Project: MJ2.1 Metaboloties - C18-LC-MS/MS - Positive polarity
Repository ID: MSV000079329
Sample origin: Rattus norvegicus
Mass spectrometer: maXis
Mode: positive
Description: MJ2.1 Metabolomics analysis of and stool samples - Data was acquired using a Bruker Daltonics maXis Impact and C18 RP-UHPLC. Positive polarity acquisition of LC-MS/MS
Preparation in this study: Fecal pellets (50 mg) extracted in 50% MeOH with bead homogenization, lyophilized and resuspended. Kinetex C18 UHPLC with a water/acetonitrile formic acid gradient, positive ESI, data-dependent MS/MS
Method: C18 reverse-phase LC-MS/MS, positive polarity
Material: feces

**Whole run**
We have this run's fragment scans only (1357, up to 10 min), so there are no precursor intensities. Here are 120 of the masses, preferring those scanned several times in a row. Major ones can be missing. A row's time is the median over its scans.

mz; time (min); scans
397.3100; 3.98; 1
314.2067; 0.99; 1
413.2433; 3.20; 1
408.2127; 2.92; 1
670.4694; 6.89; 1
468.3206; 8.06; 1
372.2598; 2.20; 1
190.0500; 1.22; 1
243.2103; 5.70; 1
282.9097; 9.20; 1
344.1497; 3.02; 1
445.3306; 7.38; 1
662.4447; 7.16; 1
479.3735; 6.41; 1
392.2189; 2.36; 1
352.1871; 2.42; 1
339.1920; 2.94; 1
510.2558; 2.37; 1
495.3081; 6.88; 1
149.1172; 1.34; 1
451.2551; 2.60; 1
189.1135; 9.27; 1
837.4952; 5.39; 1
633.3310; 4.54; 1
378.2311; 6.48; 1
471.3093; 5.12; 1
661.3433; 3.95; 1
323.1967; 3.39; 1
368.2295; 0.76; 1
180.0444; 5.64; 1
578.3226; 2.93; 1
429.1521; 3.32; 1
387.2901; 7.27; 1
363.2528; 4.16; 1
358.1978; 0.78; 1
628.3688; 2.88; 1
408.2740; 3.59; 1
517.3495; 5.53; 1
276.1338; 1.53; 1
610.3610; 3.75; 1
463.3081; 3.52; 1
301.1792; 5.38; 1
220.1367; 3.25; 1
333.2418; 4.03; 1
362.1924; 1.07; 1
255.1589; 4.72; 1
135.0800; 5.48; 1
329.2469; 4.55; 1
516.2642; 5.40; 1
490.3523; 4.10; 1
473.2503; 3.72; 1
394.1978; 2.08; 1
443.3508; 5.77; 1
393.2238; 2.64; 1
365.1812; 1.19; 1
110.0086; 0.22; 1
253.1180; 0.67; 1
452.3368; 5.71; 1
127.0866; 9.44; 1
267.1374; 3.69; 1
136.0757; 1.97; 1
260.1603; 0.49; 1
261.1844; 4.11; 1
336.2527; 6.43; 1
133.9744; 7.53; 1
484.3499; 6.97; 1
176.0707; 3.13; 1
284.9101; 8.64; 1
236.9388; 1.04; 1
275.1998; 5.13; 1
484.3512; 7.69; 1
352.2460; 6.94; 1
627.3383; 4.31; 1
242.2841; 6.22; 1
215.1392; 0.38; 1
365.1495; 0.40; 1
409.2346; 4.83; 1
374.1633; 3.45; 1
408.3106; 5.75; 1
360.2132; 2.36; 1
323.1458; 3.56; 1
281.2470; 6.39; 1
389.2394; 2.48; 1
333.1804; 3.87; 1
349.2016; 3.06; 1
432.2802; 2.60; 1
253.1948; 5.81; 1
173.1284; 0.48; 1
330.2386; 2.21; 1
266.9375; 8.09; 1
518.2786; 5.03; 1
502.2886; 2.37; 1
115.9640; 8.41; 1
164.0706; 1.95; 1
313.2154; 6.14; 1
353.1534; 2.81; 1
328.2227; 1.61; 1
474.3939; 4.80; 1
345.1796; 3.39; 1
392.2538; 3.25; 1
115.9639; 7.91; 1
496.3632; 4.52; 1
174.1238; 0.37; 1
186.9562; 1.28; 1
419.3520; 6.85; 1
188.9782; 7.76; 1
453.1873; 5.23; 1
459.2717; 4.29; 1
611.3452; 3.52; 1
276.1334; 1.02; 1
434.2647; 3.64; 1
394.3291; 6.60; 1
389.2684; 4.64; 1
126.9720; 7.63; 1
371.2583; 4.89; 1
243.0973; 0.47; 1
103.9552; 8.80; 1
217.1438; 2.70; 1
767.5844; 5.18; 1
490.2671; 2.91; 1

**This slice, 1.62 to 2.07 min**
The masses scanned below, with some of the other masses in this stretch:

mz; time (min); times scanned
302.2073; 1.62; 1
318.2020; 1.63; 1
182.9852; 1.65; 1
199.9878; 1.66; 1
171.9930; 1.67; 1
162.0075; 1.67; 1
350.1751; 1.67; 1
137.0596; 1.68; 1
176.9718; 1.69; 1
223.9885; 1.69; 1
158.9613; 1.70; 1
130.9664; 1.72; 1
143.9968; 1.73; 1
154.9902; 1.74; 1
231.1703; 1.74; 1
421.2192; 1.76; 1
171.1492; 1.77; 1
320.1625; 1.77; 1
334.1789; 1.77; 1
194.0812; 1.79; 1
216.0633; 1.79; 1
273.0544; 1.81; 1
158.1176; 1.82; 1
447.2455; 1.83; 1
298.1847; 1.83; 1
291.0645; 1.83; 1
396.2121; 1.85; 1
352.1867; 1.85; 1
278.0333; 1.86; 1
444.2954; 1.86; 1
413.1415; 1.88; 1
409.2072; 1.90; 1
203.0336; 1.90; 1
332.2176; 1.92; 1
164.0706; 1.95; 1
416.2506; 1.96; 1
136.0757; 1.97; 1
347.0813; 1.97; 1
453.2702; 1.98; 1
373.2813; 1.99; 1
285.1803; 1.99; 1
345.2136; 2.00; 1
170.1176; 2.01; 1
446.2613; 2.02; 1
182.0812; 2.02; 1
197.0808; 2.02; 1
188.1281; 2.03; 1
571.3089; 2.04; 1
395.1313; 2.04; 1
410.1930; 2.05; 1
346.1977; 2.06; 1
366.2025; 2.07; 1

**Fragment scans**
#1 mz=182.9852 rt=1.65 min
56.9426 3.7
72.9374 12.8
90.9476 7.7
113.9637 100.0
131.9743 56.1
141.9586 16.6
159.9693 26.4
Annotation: Reads as inorganic or metal-containing ion.

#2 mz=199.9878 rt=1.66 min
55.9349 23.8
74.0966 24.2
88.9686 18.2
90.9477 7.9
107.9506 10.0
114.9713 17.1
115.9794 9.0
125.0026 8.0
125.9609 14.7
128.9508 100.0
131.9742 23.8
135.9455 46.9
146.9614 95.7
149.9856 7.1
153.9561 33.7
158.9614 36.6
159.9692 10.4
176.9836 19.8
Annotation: Reads as inorganic or metal-containing ion.

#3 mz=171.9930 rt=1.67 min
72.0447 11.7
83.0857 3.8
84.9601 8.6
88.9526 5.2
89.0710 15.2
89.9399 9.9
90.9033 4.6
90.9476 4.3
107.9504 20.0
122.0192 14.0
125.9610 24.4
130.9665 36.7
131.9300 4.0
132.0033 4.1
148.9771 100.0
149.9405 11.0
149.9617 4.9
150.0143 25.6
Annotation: Reads as inorganic or metal-containing ion.

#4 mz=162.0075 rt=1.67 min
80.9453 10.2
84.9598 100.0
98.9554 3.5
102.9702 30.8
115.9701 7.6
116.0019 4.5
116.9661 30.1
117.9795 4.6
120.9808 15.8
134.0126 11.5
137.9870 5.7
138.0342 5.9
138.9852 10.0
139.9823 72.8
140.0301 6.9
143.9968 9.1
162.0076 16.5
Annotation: Reads as inorganic or metal-containing ion.

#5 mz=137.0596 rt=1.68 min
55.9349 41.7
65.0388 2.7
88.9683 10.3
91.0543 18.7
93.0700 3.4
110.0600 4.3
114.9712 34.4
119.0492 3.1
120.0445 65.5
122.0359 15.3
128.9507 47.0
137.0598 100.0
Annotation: Best ion formula, uncertain: C8H9O2+. Much of the strong signal is not assigned to this ion.

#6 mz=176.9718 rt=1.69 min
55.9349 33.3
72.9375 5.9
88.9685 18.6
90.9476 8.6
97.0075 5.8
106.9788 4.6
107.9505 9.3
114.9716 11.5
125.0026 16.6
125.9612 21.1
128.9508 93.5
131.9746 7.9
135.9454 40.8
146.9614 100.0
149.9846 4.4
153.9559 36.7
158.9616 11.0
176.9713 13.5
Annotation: Reads as inorganic or metal-containing ion.

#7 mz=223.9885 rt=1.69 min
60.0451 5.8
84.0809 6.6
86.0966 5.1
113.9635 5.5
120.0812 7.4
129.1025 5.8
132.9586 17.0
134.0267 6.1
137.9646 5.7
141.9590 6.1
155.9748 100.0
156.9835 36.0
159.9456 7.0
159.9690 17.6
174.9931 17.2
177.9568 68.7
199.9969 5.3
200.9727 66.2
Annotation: Reads as inorganic or metal-containing ion.

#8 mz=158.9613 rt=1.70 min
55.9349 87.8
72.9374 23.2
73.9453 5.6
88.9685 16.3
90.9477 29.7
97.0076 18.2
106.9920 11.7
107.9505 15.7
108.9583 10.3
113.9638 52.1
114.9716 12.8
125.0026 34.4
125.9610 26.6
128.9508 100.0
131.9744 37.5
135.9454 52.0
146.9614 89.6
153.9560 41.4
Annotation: Reads as salt cluster ion.

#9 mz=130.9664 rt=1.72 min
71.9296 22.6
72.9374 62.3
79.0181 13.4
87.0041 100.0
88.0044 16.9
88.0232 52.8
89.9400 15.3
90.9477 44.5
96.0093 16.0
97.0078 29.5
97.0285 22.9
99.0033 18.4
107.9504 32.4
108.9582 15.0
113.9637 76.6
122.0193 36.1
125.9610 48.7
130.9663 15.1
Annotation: Reads as iron adduct ion (FeC2H5NO2+).

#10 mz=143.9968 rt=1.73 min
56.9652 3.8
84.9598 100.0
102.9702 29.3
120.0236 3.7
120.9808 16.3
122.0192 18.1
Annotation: Reads as inorganic or metal-containing ion.

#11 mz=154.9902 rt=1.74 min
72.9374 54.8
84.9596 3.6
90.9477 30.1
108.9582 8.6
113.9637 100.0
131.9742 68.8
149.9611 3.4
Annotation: Reads as inorganic or metal-containing ion.

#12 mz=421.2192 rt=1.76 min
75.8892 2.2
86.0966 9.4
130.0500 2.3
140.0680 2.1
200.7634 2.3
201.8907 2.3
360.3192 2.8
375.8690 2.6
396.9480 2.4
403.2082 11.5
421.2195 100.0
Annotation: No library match. Ranked ion formulas (unconfirmed): C18H33N2O9+, score 0.51. If right, neutral C18H32N2O9, [M+H]+. Assuming C18H33N2O9+: assigned ions: 403.2082 C18H31N2O8+, 130.0500 C5H8NO3+, 86.0966 C5H12N+. Mass differences fit H2O to 403.2082.

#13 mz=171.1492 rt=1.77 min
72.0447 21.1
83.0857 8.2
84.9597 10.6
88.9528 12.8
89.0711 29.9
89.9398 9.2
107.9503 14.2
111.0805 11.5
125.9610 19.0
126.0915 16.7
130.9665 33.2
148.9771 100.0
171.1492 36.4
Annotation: Best ion formula, uncertain: C9H19N2O+. Much of the strong signal is not assigned to this ion.

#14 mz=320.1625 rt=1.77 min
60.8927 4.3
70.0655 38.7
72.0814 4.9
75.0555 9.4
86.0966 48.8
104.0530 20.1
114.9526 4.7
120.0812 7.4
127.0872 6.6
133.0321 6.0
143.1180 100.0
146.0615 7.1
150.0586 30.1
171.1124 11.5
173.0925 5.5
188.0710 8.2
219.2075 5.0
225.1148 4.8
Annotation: Best ion formula, uncertain: C16H22N3O4+.
Peak assignments: 70.0655 = C4H8N+ | 72.0814 = C4H10N+ | 75.0555 = C2H7N2O+ | 86.0966 = C5H12N+ | 120.0812 = C8H10N+ | 127.0872 = C6H11N2O+ | 143.1180 = C7H15N2O+ | 171.1124 = C8H15N2O2+ | 173.0925 = C7H13N2O3+ | 188.0710 = C11H10NO2+
Ranked candidates for C16H21N3O4 [M+H]+: Pro-Gly-Phe, O=C(CNC(=O)C1CCCN1)NC(Cc1ccccc1)C(=O)O (13%) | Phe-Pro-Gly, NC(Cc1ccccc1)C(=O)N1CCCC1C(=O)NCC(=O)O (8%) | Gly-Pro-Phe, NCC(=O)N1CCCC1C(=O)NC(Cc1ccccc1)C(=O)O (6%) | something else (73%)

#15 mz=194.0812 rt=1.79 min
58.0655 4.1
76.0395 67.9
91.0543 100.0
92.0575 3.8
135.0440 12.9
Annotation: C10H11NO3, seen as [M+H]+; assigned to Phenylacetylglycine, O=C(O)CNC(=O)Cc1ccccc1. Likely class: Carboxylic acids and derivatives.
Peak assignments: 58.0655 = C3H8N+ | 76.0395 = C2H6NO2+ | 91.0543 = C7H7+ benzyl/tropylium | 135.0440 = C8H7O2+ loss of C2H5NO
Ranked candidates for C10H11NO3 [M+H]+: Phenylacetylglycine, O=C(O)CNC(=O)Cc1ccccc1 (93%) | something else (7%)

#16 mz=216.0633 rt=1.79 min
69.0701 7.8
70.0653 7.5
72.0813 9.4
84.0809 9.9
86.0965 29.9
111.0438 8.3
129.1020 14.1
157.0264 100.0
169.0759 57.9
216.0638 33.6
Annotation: Appears at about the same time as scan 15, and together they fit one molecule, C10H11NO3, as [M+H]+ there and [M+Na]+ here. That would make the ion C10H11NNaO3+.

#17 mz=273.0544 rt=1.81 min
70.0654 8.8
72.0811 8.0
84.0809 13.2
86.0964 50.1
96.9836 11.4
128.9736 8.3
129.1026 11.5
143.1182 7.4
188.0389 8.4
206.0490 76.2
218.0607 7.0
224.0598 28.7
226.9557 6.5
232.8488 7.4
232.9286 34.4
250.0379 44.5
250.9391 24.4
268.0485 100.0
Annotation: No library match. Formula: undetermined. Fragments with one fitting formula: 84.0809 C5H10N+, 72.0811 C4H10N+, 70.0654 C4H8N+.

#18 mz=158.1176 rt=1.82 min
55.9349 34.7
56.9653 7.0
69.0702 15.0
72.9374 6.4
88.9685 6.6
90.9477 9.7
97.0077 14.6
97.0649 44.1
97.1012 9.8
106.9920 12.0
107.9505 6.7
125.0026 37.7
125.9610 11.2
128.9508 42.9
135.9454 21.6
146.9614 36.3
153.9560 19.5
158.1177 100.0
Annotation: The ion is C8H16NO2+. A better scan would help confirm this. Much of the strong signal is not assigned to this ion.

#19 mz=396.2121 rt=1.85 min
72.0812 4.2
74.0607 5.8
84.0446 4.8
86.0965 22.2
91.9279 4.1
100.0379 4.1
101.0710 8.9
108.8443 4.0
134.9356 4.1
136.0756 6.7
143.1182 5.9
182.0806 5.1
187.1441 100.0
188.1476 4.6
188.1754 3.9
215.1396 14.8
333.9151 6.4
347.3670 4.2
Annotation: Likely formula C19H29N3O6 ([M+H]+, ion C19H30N3O6+). Likely class: Polypeptides.
Peak assignments: 72.0812 = C4H10N+ | 74.0607 = C3H8NO+ | 84.0446 = C4H6NO+ | 86.0965 = C5H12N+ | 101.0710 = C4H9N2O+ | 136.0756 = C8H10NO+ | 143.1182 = C7H15N2O+ | 182.0806 = C9H12NO3+ | 187.1441 = C9H19N2O2+ | 215.1396 = C10H19N2O3+
Ranked candidates for C19H29N3O6 [M+H]+: Thr-Leu-Tyr, CC(C)CC(NC(=O)C(N)C(C)O)C(=O)NC(Cc1ccc(O)cc1)C(=O)O (27%) | Thr-Ile-Tyr, CCC(C)C(NC(=O)C(N)C(C)O)C(=O)NC(Cc1ccc(O)cc1)C(=O)O (11%) | something else (62%)

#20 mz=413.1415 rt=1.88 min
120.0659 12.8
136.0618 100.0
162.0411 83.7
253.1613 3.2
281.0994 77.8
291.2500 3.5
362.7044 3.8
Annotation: [M+H]+ of C15H20N6O8, probably N6-Threonylcarbamoyladenosine, CC(O)C(NC(=O)Nc1ncnc2c1ncn2C1OC(CO)C(O)C1O)C(=O)O. Likely class: Purine nucleosides.
Peak assignments: 120.0659 = C4H10NO3+ (*NC(C(=O)O)C(C)O) | 136.0618 = C5H6N5+ protonated adenine | 162.0411 = C6H4N5O+ | 281.0994 = C10H13N6O4+ (*n1cnc2c(NC(=O)NC(C(=O)O)C(C)O)ncnc21)
Ranked candidates for C15H20N6O8 [M+H]+: N6-Threonylcarbamoyladenosine, CC(O)C(NC(=O)Nc1ncnc2c1ncn2C1OC(CO)C(O)C1O)C(=O)O (76%) | something else (24%)

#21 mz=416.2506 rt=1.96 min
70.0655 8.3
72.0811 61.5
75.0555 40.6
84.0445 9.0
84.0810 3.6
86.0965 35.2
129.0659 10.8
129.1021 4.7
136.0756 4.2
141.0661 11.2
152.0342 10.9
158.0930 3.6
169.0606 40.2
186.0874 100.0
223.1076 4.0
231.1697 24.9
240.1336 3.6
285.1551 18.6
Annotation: Likely formula C18H33N5O6 ([M+H]+, ion C18H34N5O6+).
Peak assignments: 70.0655 = C4H8N+ | 72.0811 = C4H10N+ | 75.0555 = C2H7N2O+ | 84.0445 = C4H6NO+ | 86.0965 = C5H12N+ | 129.0659 = C5H9N2O2+ | 129.1021 = C6H13N2O+ | 136.0756 = C8H10NO+ | 141.0661 = C6H9N2O2+ | 152.0342 = C7H6NO3+ | 169.0606 = C7H9N2O3+ | 186.0874 = C7H12N3O3+ | 231.1697 = C11H23N2O3+ | 285.1551 = C12H21N4O4+

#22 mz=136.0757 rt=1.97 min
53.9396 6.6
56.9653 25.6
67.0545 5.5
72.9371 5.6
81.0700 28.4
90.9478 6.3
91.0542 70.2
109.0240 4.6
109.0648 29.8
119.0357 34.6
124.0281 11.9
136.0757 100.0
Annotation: The ion is C8H10NO+.
Peak assignments: 67.0545 = C5H7+ loss of C3H3NO | 81.0700 = C6H9+ loss of C2HNO | 91.0542 = C7H7+ loss of CH3NO | 109.0648 = C7H9O+ loss of HCN | 136.0757 = C8H10NO+ (precursor)

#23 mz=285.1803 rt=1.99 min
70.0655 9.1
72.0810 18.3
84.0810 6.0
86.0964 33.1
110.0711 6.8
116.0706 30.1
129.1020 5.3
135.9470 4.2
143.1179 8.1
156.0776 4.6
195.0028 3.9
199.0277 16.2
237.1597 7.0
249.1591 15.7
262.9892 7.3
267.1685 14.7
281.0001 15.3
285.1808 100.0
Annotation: Best ion formula, uncertain: C14H25N2O4+.
Peak assignments: 70.0655 = C4H8N+ | 72.0810 = C4H10N+ | 84.0810 = C5H10N+ | 86.0964 = C5H12N+ | 116.0706 = C5H10NO2+ | 129.1020 = C6H13N2O+ | 143.1179 = C7H15N2O+ | 237.1597 = C13H21N2O2+ loss of CH4O2 | 249.1591 = C14H21N2O2+ loss of 2 H2O | 285.1808 = C14H25N2O4+ (precursor)

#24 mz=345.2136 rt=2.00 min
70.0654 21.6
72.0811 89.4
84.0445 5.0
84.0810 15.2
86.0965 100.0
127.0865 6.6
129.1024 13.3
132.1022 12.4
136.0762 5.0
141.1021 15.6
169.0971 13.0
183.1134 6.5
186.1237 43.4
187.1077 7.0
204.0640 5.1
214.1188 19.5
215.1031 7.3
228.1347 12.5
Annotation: Likely formula C15H28N4O5 ([M+H]+, ion C15H29N4O5+).
Peak assignments: 70.0654 = C4H8N+ | 72.0811 = C4H10N+ | 84.0445 = C4H6NO+ | 84.0810 = C5H10N+ | 86.0965 = C5H12N+ | 127.0865 = C6H11N2O+ | 129.1024 = C6H13N2O+ | 132.1022 = C6H14NO2+ | 136.0762 = C8H10NO+ | 141.1021 = C7H13N2O+ | 169.0971 = C8H13N2O2+ | 183.1134 = C9H15N2O2+ | 186.1237 = C8H16N3O2+ | 187.1077 = C8H15N2O3+ | 214.1188 = C9H16N3O3+ | 215.1031 = C9H15N2O4+ | 228.1347 = C10H18N3O3+
Ranked candidates for C15H28N4O5 [M+H]+: Val-Asn-Ile, CCC(C)C(NC(=O)C(CC(N)=O)NC(=O)C(N)C(C)C)C(=O)O (17%) | Val-Asn-Leu, CC(C)CC(NC(=O)C(CC(N)=O)NC(=O)C(N)C(C)C)C(=O)O (14%) | something else (69%)

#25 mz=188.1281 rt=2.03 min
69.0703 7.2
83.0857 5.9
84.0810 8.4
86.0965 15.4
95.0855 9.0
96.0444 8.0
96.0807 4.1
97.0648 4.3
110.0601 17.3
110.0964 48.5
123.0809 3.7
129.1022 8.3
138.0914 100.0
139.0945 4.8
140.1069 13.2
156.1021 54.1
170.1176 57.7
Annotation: Likely formula C9H17NO3 ([M+H]+, ion C9H18NO3+).
Peak assignments: 69.0703 = C5H9+ | 83.0857 = C6H11+ | 84.0810 = C5H10N+ | 86.0965 = C5H12N+ | 95.0855 = C7H11+ loss of C2H7NO3 | 96.0444 = C5H6NO+ | 96.0807 = C6H10N+ loss of C3H8O3 | 97.0648 = C6H9O+ loss of C3H9NO2 | 110.0601 = C6H8NO+ | 110.0964 = C7H12N+ loss of C2H6O3 | 138.0914 = C8H12NO+ | 140.1069 = C8H14NO+ loss of CH4O2 | 156.1021 = C8H14NO2+ loss of CH4O | 170.1176 = C9H16NO2+ loss of H2O

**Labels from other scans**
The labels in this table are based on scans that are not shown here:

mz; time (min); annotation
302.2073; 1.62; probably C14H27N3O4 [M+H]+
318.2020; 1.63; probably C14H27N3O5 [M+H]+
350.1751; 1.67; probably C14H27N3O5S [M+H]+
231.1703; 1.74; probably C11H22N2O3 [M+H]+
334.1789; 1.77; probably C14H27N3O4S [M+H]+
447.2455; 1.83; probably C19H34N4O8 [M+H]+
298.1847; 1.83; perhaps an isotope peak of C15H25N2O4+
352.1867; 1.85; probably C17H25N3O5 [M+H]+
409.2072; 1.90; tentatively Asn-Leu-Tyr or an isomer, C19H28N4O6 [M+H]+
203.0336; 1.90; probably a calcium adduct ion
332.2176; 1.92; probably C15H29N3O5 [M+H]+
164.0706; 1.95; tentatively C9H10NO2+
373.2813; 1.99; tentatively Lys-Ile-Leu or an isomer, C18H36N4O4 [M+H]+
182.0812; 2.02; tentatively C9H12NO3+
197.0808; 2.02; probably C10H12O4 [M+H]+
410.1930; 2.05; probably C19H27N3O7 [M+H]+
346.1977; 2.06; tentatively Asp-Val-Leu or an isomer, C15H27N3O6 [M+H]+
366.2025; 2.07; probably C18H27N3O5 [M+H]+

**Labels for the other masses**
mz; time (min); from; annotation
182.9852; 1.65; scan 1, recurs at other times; probably an inorganic or metal-containing ion (perhaps background, or a peak's tail)
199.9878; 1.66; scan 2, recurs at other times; probably an inorganic or metal-containing ion (perhaps background, or a peak's tail)
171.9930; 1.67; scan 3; probably an inorganic or metal-containing ion
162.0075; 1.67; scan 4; probably an inorganic or metal-containing ion
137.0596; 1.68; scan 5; tentatively C8H9O2+ (the spectrum may be mixed)
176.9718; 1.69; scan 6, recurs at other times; probably an inorganic or metal-containing ion (perhaps background, or a peak's tail)
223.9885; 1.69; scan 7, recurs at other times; probably an inorganic or metal-containing ion (perhaps background, or a peak's tail)
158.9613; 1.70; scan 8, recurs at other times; probably a salt cluster ion (perhaps background, or a peak's tail)
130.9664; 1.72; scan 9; probably an iron adduct ion
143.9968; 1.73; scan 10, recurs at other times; probably an inorganic or metal-containing ion (perhaps background, or a peak's tail)
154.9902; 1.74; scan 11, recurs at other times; probably an inorganic or metal-containing ion (perhaps background, or a peak's tail)
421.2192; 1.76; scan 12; unknown
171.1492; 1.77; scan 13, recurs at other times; tentatively C9H19N2O+ (the spectrum may be mixed) (perhaps background, or a peak's tail)
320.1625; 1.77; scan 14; tentatively C16H22N3O4+
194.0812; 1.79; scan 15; Phenylacetylglycine, C10H11NO3 [M+H]+
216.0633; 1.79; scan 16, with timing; probably [M+Na]+ of the molecule that gives 194.0812 (Phenylacetylglycine)
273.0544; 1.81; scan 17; unknown
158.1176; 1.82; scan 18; probably C8H16NO2+ (the spectrum may be mixed)
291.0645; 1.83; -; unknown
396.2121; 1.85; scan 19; probably C19H29N3O6 [M+H]+
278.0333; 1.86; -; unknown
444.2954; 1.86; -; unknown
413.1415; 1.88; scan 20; likely N6-Threonylcarbamoyladenosine, C15H20N6O8 [M+H]+
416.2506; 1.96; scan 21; probably C18H33N5O6 [M+H]+
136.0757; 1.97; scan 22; C8H10NO+
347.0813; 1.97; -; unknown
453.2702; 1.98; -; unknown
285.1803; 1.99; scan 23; tentatively C14H25N2O4+
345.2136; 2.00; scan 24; probably C15H28N4O5 [M+H]+
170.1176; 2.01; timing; probably [M+H-H2O]+ of the molecule that gives 188.1281 (C9H17NO3)
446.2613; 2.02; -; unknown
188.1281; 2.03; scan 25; probably C9H17NO3 [M+H]+
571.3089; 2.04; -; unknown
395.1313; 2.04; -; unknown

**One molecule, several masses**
- At 1.79 min, 2 masses probably come from one molecule, Phenylacetylglycine (C10H11NO3): 194.0812 [M+H]+ and 216.0633 [M+Na]+.
- At 2.03 min, 2 masses probably come from one molecule, C9H17NO3: 188.1281 [M+H]+ and 170.1176 [M+H-H2O]+.